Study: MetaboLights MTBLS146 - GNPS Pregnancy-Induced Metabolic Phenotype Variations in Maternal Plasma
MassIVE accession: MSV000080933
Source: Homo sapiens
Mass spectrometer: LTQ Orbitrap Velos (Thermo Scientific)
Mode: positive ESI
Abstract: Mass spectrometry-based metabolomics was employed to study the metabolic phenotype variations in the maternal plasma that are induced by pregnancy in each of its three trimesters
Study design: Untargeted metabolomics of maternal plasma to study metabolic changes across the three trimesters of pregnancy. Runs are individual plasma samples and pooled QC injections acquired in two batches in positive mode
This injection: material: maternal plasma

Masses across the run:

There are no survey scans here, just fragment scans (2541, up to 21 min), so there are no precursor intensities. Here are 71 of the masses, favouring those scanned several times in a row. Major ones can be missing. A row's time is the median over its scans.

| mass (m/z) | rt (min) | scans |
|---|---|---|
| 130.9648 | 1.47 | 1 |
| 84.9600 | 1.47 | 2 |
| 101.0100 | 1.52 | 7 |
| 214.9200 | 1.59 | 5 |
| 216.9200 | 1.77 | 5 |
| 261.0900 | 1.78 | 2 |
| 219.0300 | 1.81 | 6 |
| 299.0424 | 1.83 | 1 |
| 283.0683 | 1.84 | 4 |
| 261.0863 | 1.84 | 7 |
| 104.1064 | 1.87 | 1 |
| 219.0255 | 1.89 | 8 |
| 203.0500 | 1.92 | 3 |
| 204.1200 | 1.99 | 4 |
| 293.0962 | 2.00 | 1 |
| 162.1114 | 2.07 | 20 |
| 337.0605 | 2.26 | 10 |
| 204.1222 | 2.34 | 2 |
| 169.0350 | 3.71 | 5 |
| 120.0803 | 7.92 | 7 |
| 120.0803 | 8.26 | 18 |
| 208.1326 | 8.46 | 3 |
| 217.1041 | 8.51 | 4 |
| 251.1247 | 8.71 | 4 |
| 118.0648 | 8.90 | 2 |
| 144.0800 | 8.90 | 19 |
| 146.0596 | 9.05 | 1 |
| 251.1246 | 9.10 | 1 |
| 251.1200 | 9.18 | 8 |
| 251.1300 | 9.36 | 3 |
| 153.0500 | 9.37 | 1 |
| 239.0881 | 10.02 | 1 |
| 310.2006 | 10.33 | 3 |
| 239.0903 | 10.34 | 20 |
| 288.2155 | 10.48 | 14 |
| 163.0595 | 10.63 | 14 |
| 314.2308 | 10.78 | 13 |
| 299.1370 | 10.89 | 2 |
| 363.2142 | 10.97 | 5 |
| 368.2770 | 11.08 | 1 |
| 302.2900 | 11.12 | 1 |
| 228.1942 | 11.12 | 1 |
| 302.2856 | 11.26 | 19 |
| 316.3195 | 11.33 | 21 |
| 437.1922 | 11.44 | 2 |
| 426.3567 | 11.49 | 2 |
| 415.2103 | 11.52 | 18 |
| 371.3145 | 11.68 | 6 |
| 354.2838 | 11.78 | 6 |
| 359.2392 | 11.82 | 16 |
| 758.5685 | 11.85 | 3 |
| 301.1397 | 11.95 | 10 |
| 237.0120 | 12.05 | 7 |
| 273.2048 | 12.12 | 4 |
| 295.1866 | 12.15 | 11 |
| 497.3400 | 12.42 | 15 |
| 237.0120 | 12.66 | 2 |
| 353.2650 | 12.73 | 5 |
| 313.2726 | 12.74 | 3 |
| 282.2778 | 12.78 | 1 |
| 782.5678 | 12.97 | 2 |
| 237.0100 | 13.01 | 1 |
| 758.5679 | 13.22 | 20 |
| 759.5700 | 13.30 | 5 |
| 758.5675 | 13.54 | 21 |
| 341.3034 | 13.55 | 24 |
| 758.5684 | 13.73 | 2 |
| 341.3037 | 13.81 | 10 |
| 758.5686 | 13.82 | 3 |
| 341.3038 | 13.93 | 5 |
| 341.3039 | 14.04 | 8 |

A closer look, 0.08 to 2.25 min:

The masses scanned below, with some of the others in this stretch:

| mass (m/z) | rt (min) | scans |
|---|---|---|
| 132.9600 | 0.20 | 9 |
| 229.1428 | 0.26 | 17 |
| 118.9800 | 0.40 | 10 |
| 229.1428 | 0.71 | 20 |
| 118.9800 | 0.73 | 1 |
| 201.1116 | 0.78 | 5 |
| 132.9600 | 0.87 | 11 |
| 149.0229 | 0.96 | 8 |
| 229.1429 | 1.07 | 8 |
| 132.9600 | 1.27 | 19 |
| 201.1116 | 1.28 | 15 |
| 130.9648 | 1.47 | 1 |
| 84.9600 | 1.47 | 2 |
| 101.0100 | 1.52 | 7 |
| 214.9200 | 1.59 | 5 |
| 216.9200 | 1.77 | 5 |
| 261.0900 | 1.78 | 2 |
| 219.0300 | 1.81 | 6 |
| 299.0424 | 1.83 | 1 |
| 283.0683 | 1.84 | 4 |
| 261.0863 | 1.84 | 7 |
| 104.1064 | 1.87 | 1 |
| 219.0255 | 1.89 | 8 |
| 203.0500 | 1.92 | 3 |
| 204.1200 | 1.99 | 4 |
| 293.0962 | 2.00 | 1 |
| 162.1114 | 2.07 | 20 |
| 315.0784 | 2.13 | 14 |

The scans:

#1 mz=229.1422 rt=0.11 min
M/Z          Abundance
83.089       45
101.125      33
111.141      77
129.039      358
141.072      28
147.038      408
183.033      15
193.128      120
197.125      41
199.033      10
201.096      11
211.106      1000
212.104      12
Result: Tentative composition C12H21O4+. A better scan would help confirm this. Much of the strong signal is not assigned to this ion.

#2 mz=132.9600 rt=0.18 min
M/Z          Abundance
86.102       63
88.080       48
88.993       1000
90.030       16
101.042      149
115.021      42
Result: Likely inorganic or metal-containing ion. A better scan would help confirm this.

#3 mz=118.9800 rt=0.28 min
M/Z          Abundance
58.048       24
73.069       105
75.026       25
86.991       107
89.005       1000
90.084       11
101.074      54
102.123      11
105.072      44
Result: Likely inorganic or metal-containing ion. A better scan would help confirm this.

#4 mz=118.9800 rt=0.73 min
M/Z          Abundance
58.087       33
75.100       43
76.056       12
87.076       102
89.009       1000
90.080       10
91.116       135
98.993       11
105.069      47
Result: Likely inorganic or metal-containing ion. A better scan would help confirm this.

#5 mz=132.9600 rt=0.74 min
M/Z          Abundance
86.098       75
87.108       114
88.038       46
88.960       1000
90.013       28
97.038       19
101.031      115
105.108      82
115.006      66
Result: Likely inorganic or metal-containing ion. A better scan would help confirm this.

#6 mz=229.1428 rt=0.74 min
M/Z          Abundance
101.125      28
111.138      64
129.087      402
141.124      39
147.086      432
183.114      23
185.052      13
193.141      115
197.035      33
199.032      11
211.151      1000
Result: Tentative composition C12H21O4+. A better scan would help confirm this. Much of the strong signal is not assigned to this ion.

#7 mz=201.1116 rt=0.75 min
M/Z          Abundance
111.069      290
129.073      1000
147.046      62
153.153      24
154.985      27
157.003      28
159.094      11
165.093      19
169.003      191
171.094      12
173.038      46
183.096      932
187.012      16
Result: Tentative composition C10H17O4+. A better scan would help confirm this. Much of the strong signal is not assigned to this ion.

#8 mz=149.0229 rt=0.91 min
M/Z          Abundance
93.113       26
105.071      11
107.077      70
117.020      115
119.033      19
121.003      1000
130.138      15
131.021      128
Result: Tentative composition C8H5O3+. A better scan would help confirm this. Much of the strong signal is not assigned to this ion.

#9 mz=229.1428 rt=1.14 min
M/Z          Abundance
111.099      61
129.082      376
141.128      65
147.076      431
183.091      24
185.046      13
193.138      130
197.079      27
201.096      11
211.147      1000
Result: Tentative composition C12H21O4+. A better scan would help confirm this. Much of the strong signal is not assigned to this ion.

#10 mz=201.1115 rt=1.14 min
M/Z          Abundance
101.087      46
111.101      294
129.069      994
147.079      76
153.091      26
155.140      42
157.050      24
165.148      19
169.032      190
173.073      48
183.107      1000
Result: Tentative composition C10H17O4+. A better scan would help confirm this.

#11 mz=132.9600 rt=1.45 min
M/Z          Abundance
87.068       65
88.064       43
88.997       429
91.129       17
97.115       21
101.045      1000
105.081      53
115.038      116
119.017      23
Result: Likely inorganic or metal-containing ion. A better scan would help confirm this.

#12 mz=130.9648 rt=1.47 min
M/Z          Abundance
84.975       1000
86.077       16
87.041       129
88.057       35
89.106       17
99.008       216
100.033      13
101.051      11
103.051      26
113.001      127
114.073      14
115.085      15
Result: Likely inorganic or metal-containing ion. A better scan would help confirm this.

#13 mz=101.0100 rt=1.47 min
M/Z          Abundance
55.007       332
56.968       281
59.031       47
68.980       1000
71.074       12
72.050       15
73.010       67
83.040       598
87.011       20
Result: Likely inorganic or metal-containing ion. A better scan would help confirm this.

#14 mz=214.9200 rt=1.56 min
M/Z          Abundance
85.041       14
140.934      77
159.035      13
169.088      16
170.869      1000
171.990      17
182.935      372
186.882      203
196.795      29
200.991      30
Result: Likely inorganic or metal-containing ion.

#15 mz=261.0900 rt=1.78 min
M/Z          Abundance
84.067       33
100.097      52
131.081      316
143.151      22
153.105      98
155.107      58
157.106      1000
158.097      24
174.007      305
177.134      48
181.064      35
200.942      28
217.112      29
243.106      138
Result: Ion formula C8H18N2NaO4S+; adduct and structure open. A better scan would help confirm this.

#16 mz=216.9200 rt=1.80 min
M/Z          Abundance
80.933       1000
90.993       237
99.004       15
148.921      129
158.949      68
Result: Likely inorganic or metal-containing ion. A better scan would help confirm this.

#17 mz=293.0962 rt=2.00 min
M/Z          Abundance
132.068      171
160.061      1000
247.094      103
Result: Best structure, with high confidence: EDTA, O=C(O)CN(CCN(CC(=O)O)CC(=O)O)CC(=O)O (C10H16N2O8, [M+H]+). Class: Carboxylic acids and derivatives.
Annotated peaks:
160.061 C6H10NO4+ (piece *CCN(CC(=O)O)CC(=O)O)
247.094 C9H15N2O6+ (CH2O2 lost)
Ranked candidates for C10H16N2O8 [M+H]+:
EDTA, O=C(O)CN(CCN(CC(=O)O)CC(=O)O)CC(=O)O (0.94)
not listed (0.06)

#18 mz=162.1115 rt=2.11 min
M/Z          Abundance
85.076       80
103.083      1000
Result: Tentative composition C7H16NO3+. A better scan would help confirm this. Much of the strong signal is not assigned to this ion.

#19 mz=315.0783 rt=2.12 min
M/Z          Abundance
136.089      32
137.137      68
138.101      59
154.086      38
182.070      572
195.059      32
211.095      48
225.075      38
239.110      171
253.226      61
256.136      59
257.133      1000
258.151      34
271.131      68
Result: Tentative composition C10H16N2NaO8+. A better scan would help confirm this. Much of the strong signal is not assigned to this ion.

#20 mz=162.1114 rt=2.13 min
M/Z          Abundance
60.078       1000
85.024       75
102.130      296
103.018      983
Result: Tentative composition C7H16NO3+. Much of the strong signal is not assigned to this ion.

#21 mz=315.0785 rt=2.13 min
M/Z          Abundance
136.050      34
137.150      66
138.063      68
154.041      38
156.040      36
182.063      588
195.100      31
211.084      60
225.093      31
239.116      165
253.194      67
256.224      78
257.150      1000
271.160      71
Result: Tentative composition C10H16N2NaO8+. A better scan would help confirm this. Much of the strong signal is not assigned to this ion.

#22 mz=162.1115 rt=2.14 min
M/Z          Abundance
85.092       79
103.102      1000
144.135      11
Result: Tentative composition C7H16NO3+. A better scan would help confirm this. Much of the strong signal is not assigned to this ion.

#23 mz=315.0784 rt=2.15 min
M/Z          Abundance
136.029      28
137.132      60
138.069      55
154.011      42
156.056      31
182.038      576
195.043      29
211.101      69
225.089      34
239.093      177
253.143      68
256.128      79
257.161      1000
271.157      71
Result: Tentative composition C10H16N2NaO8+. A better scan would help confirm this. Much of the strong signal is not assigned to this ion.

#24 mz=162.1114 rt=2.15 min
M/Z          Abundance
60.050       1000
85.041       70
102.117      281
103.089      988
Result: Tentative composition C7H16NO3+. A better scan would help confirm this. Much of the strong signal is not assigned to this ion.

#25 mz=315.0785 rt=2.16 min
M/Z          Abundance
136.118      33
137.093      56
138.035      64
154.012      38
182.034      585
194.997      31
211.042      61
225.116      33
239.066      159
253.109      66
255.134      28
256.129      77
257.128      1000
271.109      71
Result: Tentative composition C10H16N2NaO8+. A better scan would help confirm this. Much of the strong signal is not assigned to this ion.

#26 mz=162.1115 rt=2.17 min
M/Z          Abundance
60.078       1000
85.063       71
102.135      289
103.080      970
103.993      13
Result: Tentative composition C7H16NO3+. A better scan would help confirm this. Much of the strong signal is not assigned to this ion.

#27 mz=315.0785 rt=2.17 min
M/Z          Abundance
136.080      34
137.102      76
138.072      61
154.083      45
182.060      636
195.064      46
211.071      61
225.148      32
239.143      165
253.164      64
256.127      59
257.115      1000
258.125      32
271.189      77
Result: Tentative composition C10H16N2NaO8+. A better scan would help confirm this. Much of the strong signal is not assigned to this ion.

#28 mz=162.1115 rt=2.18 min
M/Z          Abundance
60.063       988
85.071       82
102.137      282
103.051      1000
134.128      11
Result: Tentative composition C7H16NO3+. A better scan would help confirm this. Much of the strong signal is not assigned to this ion.

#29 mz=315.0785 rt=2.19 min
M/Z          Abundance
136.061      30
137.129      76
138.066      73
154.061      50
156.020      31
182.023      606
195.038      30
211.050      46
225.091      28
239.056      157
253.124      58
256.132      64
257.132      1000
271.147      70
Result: Ion formula C10H16N2NaO8+; adduct and structure open. A better scan would help confirm this. Much of the strong signal is not assigned to this ion.

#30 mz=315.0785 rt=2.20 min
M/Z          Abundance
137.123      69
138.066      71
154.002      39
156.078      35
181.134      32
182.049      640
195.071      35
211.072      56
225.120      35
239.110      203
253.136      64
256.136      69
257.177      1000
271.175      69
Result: Tentative composition C10H16N2NaO8+. A better scan would help confirm this. Much of the strong signal is not assigned to this ion.

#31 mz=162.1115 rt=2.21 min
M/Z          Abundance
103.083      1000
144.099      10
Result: Tentative composition C7H16NO3+. A better scan would help confirm this. Much of the strong signal is not assigned to this ion.

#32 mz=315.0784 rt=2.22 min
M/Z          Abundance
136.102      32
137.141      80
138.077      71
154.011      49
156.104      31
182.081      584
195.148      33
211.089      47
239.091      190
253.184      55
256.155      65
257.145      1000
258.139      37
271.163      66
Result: Tentative composition C10H16N2NaO8+. A better scan would help confirm this. Much of the strong signal is not assigned to this ion.

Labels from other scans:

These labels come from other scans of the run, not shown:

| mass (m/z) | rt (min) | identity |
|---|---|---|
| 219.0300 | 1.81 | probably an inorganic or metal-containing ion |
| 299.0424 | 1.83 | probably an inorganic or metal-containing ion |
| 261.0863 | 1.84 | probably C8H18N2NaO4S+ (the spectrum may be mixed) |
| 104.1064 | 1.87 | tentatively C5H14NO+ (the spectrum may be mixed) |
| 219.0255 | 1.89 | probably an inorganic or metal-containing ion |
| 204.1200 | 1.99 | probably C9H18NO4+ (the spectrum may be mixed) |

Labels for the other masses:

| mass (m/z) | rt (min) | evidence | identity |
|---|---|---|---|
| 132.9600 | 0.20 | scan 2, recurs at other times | probably an inorganic or metal-containing ion (perhaps background, or a peak's tail) |
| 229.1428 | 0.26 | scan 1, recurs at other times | tentatively C12H21O4+ (the spectrum may be mixed) (perhaps background, or a peak's tail) |
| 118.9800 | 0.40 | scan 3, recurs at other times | probably an inorganic or metal-containing ion (perhaps background, or a peak's tail) |
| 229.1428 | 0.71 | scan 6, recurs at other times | tentatively C12H21O4+ (the spectrum may be mixed) (perhaps background, or a peak's tail) |
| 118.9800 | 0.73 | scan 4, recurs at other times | probably an inorganic or metal-containing ion (perhaps background, or a peak's tail) |
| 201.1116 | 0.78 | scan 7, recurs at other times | tentatively C10H17O4+ (the spectrum may be mixed) (perhaps background, or a peak's tail) |
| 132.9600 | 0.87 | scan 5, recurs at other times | probably an inorganic or metal-containing ion (perhaps background, or a peak's tail) |
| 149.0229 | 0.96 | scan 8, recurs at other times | tentatively C8H5O3+ (the spectrum may be mixed) (perhaps background, or a peak's tail) |
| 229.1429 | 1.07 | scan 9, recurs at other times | tentatively C12H21O4+ (the spectrum may be mixed) (perhaps background, or a peak's tail) |
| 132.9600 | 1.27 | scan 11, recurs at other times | probably an inorganic or metal-containing ion (perhaps background, or a peak's tail) |
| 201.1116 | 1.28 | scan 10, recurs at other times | tentatively C10H17O4+ (perhaps background, or a peak's tail) |
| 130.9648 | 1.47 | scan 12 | probably an inorganic or metal-containing ion |
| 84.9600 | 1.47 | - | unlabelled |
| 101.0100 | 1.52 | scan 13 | probably an inorganic or metal-containing ion |
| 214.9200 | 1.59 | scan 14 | probably an inorganic or metal-containing ion |
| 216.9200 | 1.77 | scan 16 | probably an inorganic or metal-containing ion |
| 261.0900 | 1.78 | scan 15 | probably C8H18N2NaO4S+ |
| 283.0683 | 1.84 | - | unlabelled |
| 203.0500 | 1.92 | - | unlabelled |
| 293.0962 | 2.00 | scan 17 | EDTA, C10H16N2O8 [M+H]+, usually a lab contaminant |
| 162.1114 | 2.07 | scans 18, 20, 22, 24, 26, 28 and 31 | tentatively C7H16NO3+ (the spectrum may be mixed) |
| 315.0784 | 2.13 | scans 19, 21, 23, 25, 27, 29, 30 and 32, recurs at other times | tentatively C10H16N2NaO8+ (the spectrum may be mixed) (perhaps background, or a peak's tail) |